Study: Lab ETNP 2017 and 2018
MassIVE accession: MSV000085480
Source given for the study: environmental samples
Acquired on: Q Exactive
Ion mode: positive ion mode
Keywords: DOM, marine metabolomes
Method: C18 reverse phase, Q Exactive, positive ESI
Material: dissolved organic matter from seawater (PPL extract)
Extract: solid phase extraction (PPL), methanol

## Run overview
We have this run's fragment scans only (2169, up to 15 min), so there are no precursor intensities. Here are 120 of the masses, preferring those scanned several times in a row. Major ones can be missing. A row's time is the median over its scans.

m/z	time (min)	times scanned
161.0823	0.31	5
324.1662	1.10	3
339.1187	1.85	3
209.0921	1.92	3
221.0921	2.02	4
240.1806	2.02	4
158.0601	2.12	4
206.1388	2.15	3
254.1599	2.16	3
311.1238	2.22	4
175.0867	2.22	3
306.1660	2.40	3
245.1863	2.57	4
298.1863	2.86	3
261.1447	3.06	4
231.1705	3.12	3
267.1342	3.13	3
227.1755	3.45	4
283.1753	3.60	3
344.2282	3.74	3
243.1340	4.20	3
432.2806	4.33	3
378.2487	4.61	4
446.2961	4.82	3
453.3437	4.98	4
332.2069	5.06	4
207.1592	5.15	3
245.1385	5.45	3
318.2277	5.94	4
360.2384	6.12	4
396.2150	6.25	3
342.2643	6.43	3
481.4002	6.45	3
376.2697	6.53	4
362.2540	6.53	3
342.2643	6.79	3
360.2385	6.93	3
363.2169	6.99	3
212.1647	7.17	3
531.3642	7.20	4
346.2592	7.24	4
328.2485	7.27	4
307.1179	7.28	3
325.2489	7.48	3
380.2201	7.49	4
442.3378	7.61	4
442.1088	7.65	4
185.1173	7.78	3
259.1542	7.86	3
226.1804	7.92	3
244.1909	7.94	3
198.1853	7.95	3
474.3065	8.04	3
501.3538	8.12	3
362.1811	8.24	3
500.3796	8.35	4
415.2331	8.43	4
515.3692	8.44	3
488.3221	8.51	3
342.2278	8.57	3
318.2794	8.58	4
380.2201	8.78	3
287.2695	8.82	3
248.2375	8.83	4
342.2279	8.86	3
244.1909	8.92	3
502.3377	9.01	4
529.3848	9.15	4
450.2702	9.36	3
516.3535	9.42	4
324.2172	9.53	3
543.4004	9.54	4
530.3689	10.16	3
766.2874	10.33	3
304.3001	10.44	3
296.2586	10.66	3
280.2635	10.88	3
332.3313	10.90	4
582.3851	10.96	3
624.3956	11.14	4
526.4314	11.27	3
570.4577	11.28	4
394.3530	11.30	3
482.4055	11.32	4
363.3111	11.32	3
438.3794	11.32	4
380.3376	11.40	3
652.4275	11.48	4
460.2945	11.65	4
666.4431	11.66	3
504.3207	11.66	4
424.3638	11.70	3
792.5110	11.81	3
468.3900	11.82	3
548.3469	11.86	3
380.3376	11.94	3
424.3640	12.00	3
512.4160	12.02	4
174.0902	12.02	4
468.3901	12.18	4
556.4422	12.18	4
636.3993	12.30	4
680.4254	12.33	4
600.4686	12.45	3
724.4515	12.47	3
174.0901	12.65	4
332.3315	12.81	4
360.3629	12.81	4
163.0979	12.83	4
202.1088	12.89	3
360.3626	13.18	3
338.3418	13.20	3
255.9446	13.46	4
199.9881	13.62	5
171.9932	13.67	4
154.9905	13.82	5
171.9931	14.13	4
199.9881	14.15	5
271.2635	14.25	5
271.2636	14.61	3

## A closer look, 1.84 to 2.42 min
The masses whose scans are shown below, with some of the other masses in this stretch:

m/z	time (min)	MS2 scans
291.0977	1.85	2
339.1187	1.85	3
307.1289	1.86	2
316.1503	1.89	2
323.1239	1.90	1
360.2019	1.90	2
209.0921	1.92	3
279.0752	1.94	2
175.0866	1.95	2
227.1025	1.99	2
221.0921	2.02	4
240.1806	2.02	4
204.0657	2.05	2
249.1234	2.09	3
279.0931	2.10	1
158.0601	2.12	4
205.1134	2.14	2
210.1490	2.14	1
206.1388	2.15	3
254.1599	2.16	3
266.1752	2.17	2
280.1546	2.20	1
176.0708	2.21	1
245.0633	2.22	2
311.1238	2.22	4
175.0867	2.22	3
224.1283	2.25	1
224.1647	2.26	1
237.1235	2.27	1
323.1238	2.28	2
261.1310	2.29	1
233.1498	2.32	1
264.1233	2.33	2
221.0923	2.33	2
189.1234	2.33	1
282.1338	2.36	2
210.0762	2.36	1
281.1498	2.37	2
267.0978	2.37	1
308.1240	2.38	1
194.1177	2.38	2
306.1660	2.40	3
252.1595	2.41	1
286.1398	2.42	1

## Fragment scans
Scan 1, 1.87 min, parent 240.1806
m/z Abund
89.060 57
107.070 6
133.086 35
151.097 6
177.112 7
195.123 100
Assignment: [M+NH4]+ of C10H22O5, probably 3,6,9,12-Tetraoxatetradecan-1-ol, CCOCCOCCOCCOCCO. Class: Organooxygen compounds.
Possible structures for C10H22O5 [M+NH4]+ (probability):
3,6,9,12-Tetraoxatetradecan-1-ol, CCOCCOCCOCCOCCO: 0.73
not listed: 0.27
Peaks:
89.060 C4H9O2+
107.070 C4H11O3+
151.097 C6H15O4+ (loss of C4H11NO)
177.112 C8H17O4+
195.123 C8H19O5+ (loss of C2H7N)

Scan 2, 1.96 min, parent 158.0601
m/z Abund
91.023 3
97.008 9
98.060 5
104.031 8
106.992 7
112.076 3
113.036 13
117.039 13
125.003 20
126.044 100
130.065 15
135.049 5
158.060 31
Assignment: Composition C10H8NO+; not identified further. Possibly formed in the source. Some main peaks are unassigned, so the spectrum may be mixed.

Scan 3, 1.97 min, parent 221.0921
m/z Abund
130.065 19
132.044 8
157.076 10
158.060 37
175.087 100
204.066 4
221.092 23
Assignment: Tentatively Oxindolylalanine, NC(CC1C(=O)Nc2ccccc21)C(=O)O (C11H12N2O3, [M+H]+). Class: Indoles and derivatives.
Possible structures for C11H12N2O3 [M+H]+ (probability):
Oxindolylalanine, NC(CC1C(=O)Nc2ccccc21)C(=O)O: 0.64
O=C(O)C1CC2c3ccccc3NOC2N1: 0.04
2-(3-amino-2-oxo-3,4-dihydro-1H-quinolin-4-yl)acetic acid, NC1C(=O)Nc2ccccc2C1CC(=O)O: 0.04
O=C(O)C1CC2(O)c3ccccc3NC2N1: 0.03
not listed: 0.25
Peaks:
130.065 C9H8N+ (loss of C2H5NO3)
132.044 C8H6NO+ (loss of C3H7NO2)
157.076 C10H9N2+ (loss of CH2O2 + H2O)
158.060 C10H8NO+ (loss of CH5NO2)
175.087 C10H11N2O+ (loss of CH2O2)
221.092 C11H13N2O3+ (precursor)

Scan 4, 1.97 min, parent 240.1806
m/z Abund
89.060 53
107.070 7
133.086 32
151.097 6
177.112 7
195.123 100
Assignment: [M+NH4]+ of C10H22O5, probably 3,6,9,12-Tetraoxatetradecan-1-ol, CCOCCOCCOCCOCCO. Class: Organooxygen compounds.
Possible structures for C10H22O5 [M+NH4]+ (probability):
3,6,9,12-Tetraoxatetradecan-1-ol, CCOCCOCCOCCOCCO: 0.73
not listed: 0.27
Peaks:
89.060 C4H9O2+
107.070 C4H11O3+
151.097 C6H15O4+ (loss of C4H11NO)
177.112 C8H17O4+
195.123 C8H19O5+ (loss of C2H7N)

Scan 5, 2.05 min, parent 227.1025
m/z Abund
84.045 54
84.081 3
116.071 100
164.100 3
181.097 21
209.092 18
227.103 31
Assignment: Formula C10H14N2O4, ion [M+H]+. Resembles PyroGlu-Pro (O=C1CCC(C(=O)N2CCCC2C(=O)O)N1) but not peak for peak; possibly an isomer. Compound class: Carboxylic acids and derivatives.
Peaks:
84.045 C4H6NO+
84.081 C5H10N+
116.071 C5H10NO2+
181.097 C9H13N2O2+ (loss of CH2O2)
209.092 C10H13N2O3+ (loss of H2O)
227.103 C10H15N2O4+ (precursor)

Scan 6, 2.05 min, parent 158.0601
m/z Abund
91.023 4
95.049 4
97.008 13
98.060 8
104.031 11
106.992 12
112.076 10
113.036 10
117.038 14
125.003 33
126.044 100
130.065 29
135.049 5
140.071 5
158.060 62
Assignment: Composition C10H8NO+; not identified further. A better scan would help confirm this. Some main peaks are unassigned, so the spectrum may be mixed.

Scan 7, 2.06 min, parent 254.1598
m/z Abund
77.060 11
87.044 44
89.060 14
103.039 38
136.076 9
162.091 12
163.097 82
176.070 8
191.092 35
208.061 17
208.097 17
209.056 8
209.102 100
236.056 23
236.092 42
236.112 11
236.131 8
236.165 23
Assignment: Ion C10H24NO6+, likely [M+NH4]+ of C10H20O6; structure open.
Peaks:
77.060 C3H9O2+
87.044 C4H7O2+
89.060 C4H9O2+
103.039 C4H7O3+
163.097 C7H15O4+ (loss of C3H9NO2)
191.092 C8H15O5+
209.102 C8H17O6+ (loss of C2H7N)

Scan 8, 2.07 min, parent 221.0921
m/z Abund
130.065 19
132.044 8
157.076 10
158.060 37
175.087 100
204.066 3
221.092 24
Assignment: Tentatively Oxindolylalanine, NC(CC1C(=O)Nc2ccccc21)C(=O)O (C11H12N2O3, [M+H]+). Class: Indoles and derivatives.
Possible structures for C11H12N2O3 [M+H]+ (probability):
Oxindolylalanine, NC(CC1C(=O)Nc2ccccc21)C(=O)O: 0.64
O=C(O)C1CC2c3ccccc3NOC2N1: 0.04
2-(3-amino-2-oxo-3,4-dihydro-1H-quinolin-4-yl)acetic acid, NC1C(=O)Nc2ccccc2C1CC(=O)O: 0.04
O=C(O)C1CC2(O)c3ccccc3NC2N1: 0.03
not listed: 0.25
Peaks:
130.065 C9H8N+ (loss of C2H5NO3)
132.044 C8H6NO+ (loss of C3H7NO2)
157.076 C10H9N2+ (loss of CH2O2 + H2O)
158.060 C10H8NO+ (loss of CH5NO2)
175.087 C10H11N2O+ (loss of CH2O2)
221.092 C11H13N2O3+ (precursor)

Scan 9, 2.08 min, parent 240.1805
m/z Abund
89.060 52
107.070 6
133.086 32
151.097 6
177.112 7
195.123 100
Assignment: [M+NH4]+ of C10H22O5, probably 3,6,9,12-Tetraoxatetradecan-1-ol, CCOCCOCCOCCOCCO. Class: Organooxygen compounds.
Possible structures for C10H22O5 [M+NH4]+ (probability):
3,6,9,12-Tetraoxatetradecan-1-ol, CCOCCOCCOCCOCCO: 0.73
not listed: 0.27
Peaks:
89.060 C4H9O2+
107.070 C4H11O3+
151.097 C6H15O4+ (loss of C4H11NO)
177.112 C8H17O4+
195.123 C8H19O5+ (loss of C2H7N)

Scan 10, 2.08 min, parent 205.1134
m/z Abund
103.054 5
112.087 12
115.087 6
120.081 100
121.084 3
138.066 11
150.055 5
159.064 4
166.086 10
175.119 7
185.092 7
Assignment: Small ions: 115.087 C5H11N2O+, 112.087 C5H10N3+.

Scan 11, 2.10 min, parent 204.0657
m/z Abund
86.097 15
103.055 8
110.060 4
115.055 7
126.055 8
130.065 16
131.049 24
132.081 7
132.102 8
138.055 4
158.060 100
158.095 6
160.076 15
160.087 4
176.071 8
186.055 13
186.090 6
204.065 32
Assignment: Appears at about the same time as scan 3, and together they fit one molecule, C11H12N2O3, as [M+H]+ there and [M+H-NH3]+ here. So this ion is probably C11H10NO3+.
Peaks:
103.055 C8H7+
115.055 C9H7+ (loss of C2H3NO3)
130.065 C9H8N+ (loss of C2H2O3)
131.049 C9H7O+ (loss of C2H3NO2)
132.081 C9H10N+ (loss of C2O3)
138.055 C7H8NO2+ (loss of C4H2O)
158.060 C10H8NO+ (loss of CH2O2)
160.076 C10H10NO+ (loss of CO2)
176.071 C10H10NO2+ (loss of CO)
186.055 C11H8NO2+ (loss of H2O)
204.065 C11H10NO3+ (precursor)

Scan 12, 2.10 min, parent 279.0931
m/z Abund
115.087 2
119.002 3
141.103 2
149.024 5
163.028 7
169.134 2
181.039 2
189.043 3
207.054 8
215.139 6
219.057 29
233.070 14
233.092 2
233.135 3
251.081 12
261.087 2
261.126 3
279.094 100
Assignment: Tentative composition C18H16OP+.

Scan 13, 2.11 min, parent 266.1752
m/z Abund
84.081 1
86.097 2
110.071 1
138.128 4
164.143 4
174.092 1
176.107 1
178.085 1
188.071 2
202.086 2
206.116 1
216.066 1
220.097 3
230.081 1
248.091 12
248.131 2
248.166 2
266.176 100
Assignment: Composition C15H24NO3+; not identified further. A better scan would help confirm this.

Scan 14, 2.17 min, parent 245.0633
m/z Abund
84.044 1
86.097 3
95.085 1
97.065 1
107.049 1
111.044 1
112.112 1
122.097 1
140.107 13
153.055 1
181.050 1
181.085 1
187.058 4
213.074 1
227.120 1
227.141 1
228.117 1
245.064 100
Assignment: Small ions: 107.049 C7H7O+, 84.044 C4H6NO+.

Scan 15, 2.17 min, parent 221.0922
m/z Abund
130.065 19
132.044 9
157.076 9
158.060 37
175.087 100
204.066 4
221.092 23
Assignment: Tentatively Oxindolylalanine, NC(CC1C(=O)Nc2ccccc21)C(=O)O (C11H12N2O3, [M+H]+). Class: Indoles and derivatives.
Possible structures for C11H12N2O3 [M+H]+ (probability):
Oxindolylalanine, NC(CC1C(=O)Nc2ccccc21)C(=O)O: 0.64
O=C(O)C1CC2c3ccccc3NOC2N1: 0.04
2-(3-amino-2-oxo-3,4-dihydro-1H-quinolin-4-yl)acetic acid, NC1C(=O)Nc2ccccc2C1CC(=O)O: 0.04
O=C(O)C1CC2(O)c3ccccc3NC2N1: 0.03
not listed: 0.25
Peaks:
130.065 C9H8N+ (loss of C2H5NO3)
132.044 C8H6NO+ (loss of C3H7NO2)
157.076 C10H9N2+ (loss of CH2O2 + H2O)
158.060 C10H8NO+ (loss of CH5NO2)
175.087 C10H11N2O+ (loss of CH2O2)
221.092 C11H13N2O3+ (precursor)

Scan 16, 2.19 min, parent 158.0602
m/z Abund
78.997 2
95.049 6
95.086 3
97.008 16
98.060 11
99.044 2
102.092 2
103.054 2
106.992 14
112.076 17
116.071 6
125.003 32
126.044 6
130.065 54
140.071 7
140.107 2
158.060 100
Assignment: Composition C10H8NO+; not identified further. Possibly formed in the source.

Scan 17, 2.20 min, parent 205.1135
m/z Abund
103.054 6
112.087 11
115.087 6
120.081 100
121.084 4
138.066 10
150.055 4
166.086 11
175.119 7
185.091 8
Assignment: Small ions: 115.087 C5H11N2O+, 112.087 C5H10N3+.

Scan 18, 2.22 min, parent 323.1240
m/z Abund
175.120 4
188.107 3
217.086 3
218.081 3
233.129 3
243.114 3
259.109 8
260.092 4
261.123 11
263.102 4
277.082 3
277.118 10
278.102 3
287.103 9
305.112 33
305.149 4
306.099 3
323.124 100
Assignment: Composition C15H19N2O6+; not identified further.

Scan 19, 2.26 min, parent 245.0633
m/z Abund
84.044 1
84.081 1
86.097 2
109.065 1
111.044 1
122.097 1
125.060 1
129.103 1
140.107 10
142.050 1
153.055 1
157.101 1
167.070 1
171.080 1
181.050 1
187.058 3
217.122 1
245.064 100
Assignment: Small ions: 171.080 C12H11O+, 157.101 C12H13+, 142.050 C6H8NO3+, 84.044 C4H6NO+.

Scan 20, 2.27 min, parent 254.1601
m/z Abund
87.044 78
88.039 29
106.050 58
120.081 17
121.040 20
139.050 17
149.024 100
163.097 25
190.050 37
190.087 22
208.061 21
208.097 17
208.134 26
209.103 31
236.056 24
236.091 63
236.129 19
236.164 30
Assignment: Composition C10H24NO6+; not identified further. A better scan would help confirm this.

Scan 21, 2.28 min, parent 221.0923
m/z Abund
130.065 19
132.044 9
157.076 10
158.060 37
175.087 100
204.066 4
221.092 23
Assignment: Tentatively Oxindolylalanine, NC(CC1C(=O)Nc2ccccc21)C(=O)O (C11H12N2O3, [M+H]+). Class: Indoles and derivatives.
Possible structures for C11H12N2O3 [M+H]+ (probability):
Oxindolylalanine, NC(CC1C(=O)Nc2ccccc21)C(=O)O: 0.64
O=C(O)C1CC2c3ccccc3NOC2N1: 0.04
2-(3-amino-2-oxo-3,4-dihydro-1H-quinolin-4-yl)acetic acid, NC1C(=O)Nc2ccccc2C1CC(=O)O: 0.04
O=C(O)C1CC2(O)c3ccccc3NC2N1: 0.03
not listed: 0.25
Peaks:
130.065 C9H8N+ (loss of C2H5NO3)
132.044 C8H6NO+ (loss of C3H7NO2)
157.076 C10H9N2+ (loss of CH2O2 + H2O)
158.060 C10H8NO+ (loss of CH5NO2)
175.087 C10H11N2O+ (loss of CH2O2)
221.092 C11H13N2O3+ (precursor)

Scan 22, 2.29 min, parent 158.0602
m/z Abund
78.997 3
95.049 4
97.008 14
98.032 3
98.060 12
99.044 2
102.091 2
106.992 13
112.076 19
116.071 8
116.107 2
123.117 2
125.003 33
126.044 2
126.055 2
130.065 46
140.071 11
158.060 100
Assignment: Composition C10H8NO+; not identified further. Possibly formed in the source.

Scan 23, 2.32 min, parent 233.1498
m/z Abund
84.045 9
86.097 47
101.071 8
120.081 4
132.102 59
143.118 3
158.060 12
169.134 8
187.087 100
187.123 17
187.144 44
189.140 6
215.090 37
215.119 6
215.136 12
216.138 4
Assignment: Ion C10H21N2O4+, likely [M+H]+ of C10H20N2O4; structure open.

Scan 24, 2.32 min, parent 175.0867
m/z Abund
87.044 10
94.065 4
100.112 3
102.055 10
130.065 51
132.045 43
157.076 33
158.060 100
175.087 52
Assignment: Composition C10H11N2O+; not identified further. Possibly formed in the source.
Peaks:
94.065 C6H8N+ (loss of C4H3NO)
130.065 C9H8N+ (loss of CH3NO)
132.045 C8H6NO+ (loss of C2H5N)
157.076 C10H9N2+ (loss of H2O)
158.060 C10H8NO+ (loss of NH3)
175.087 C10H11N2O+ (precursor)

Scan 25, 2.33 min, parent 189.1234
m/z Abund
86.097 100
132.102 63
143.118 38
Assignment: Ion C8H17N2O3+, likely [M+H]+ of C8H16N2O3; structure open. Class: Carboxylic acids and derivatives.
Possible structures for C8H16N2O3 [M+H]+ (probability):
Gly-Ile, CCC(C)C(NC(=O)CN)C(=O)O: 0.16
Gly-Leu, CC(C)CC(NC(=O)CN)C(=O)O: 0.12
not listed: 0.72
Peaks:
86.097 C5H12N+
132.102 C6H14NO2+ (loss of C2H3NO)
143.118 C7H15N2O+ (loss of CH2O2)

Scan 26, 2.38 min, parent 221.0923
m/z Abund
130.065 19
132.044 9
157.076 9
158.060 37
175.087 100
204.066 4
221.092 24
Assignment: Composition C11H13N2O3+; not identified further. Class: Indoles and derivatives.
Peaks:
130.065 C9H8N+ (loss of C2H5NO3)
132.044 C8H6NO+ (loss of C3H7NO2)
157.076 C10H9N2+ (loss of CH2O2 + H2O)
158.060 C10H8NO+ (loss of CH5NO2)
175.087 C10H11N2O+ (loss of CH2O2)
221.092 C11H13N2O3+ (precursor)

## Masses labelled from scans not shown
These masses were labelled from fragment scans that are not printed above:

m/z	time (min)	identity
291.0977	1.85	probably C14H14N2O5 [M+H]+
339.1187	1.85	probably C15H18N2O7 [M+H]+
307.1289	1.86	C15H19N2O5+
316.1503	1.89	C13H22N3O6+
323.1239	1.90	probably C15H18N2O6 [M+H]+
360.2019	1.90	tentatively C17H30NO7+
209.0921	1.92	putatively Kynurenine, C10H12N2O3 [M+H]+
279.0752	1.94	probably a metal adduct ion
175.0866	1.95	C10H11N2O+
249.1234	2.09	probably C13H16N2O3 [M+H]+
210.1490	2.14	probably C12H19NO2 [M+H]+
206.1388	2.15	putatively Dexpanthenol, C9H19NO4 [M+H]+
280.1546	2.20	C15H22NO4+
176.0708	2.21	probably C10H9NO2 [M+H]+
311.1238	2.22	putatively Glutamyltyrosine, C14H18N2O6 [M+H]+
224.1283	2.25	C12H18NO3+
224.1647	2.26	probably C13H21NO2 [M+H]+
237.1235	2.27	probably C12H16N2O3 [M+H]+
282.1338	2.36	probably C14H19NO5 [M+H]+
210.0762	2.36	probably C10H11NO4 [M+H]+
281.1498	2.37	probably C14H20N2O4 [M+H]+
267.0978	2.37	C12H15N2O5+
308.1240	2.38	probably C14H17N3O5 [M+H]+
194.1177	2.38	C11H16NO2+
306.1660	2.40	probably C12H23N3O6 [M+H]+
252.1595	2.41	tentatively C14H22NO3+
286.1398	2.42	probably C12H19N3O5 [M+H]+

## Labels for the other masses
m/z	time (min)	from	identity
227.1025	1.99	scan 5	tentatively PyroGlu-Pro or an isomer, C10H14N2O4 [M+H]+
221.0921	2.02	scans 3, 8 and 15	tentatively Oxindolylalanine, C11H12N2O3 [M+H]+
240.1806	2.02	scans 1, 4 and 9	likely 3,6,9,12-Tetraoxatetradecan-1-ol, C10H22O5 [M+NH4]+, usually a lab contaminant
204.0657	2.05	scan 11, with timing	probably [M+H-NH3]+ of the molecule that gives 221.0921 (tentatively Oxindolylalanine)
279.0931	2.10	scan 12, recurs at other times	tentatively C18H16OP+ (perhaps background, or a peak's tail)
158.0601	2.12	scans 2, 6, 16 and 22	probably C10H8NO+ (the spectrum may be mixed)
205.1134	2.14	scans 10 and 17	unassigned
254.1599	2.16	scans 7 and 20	probably C10H20O6 [M+NH4]+
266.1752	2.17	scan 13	probably C15H24NO3+
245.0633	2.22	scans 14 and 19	unassigned
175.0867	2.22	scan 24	C10H11N2O+
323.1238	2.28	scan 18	probably C15H19N2O6+
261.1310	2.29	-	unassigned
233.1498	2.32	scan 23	probably C10H20N2O4 [M+H]+
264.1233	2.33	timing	probably [M+H-NH3]+ of the molecule that gives 281.1498 (C14H20N2O4)
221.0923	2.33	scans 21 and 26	tentatively Oxindolylalanine, C11H12N2O3 [M+H]+
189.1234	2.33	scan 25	probably C8H16N2O3 [M+H]+

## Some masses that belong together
- At 2.02 min, 2 masses probably come from one molecule, tentatively Oxindolylalanine (C11H12N2O3): 221.0921 [M+H]+ and 204.0657 [M+H-NH3]+.
- At 2.37 min, 2 masses probably come from one molecule, C14H20N2O4: 281.1498 [M+H]+ and 264.1233 [M+H-NH3]+.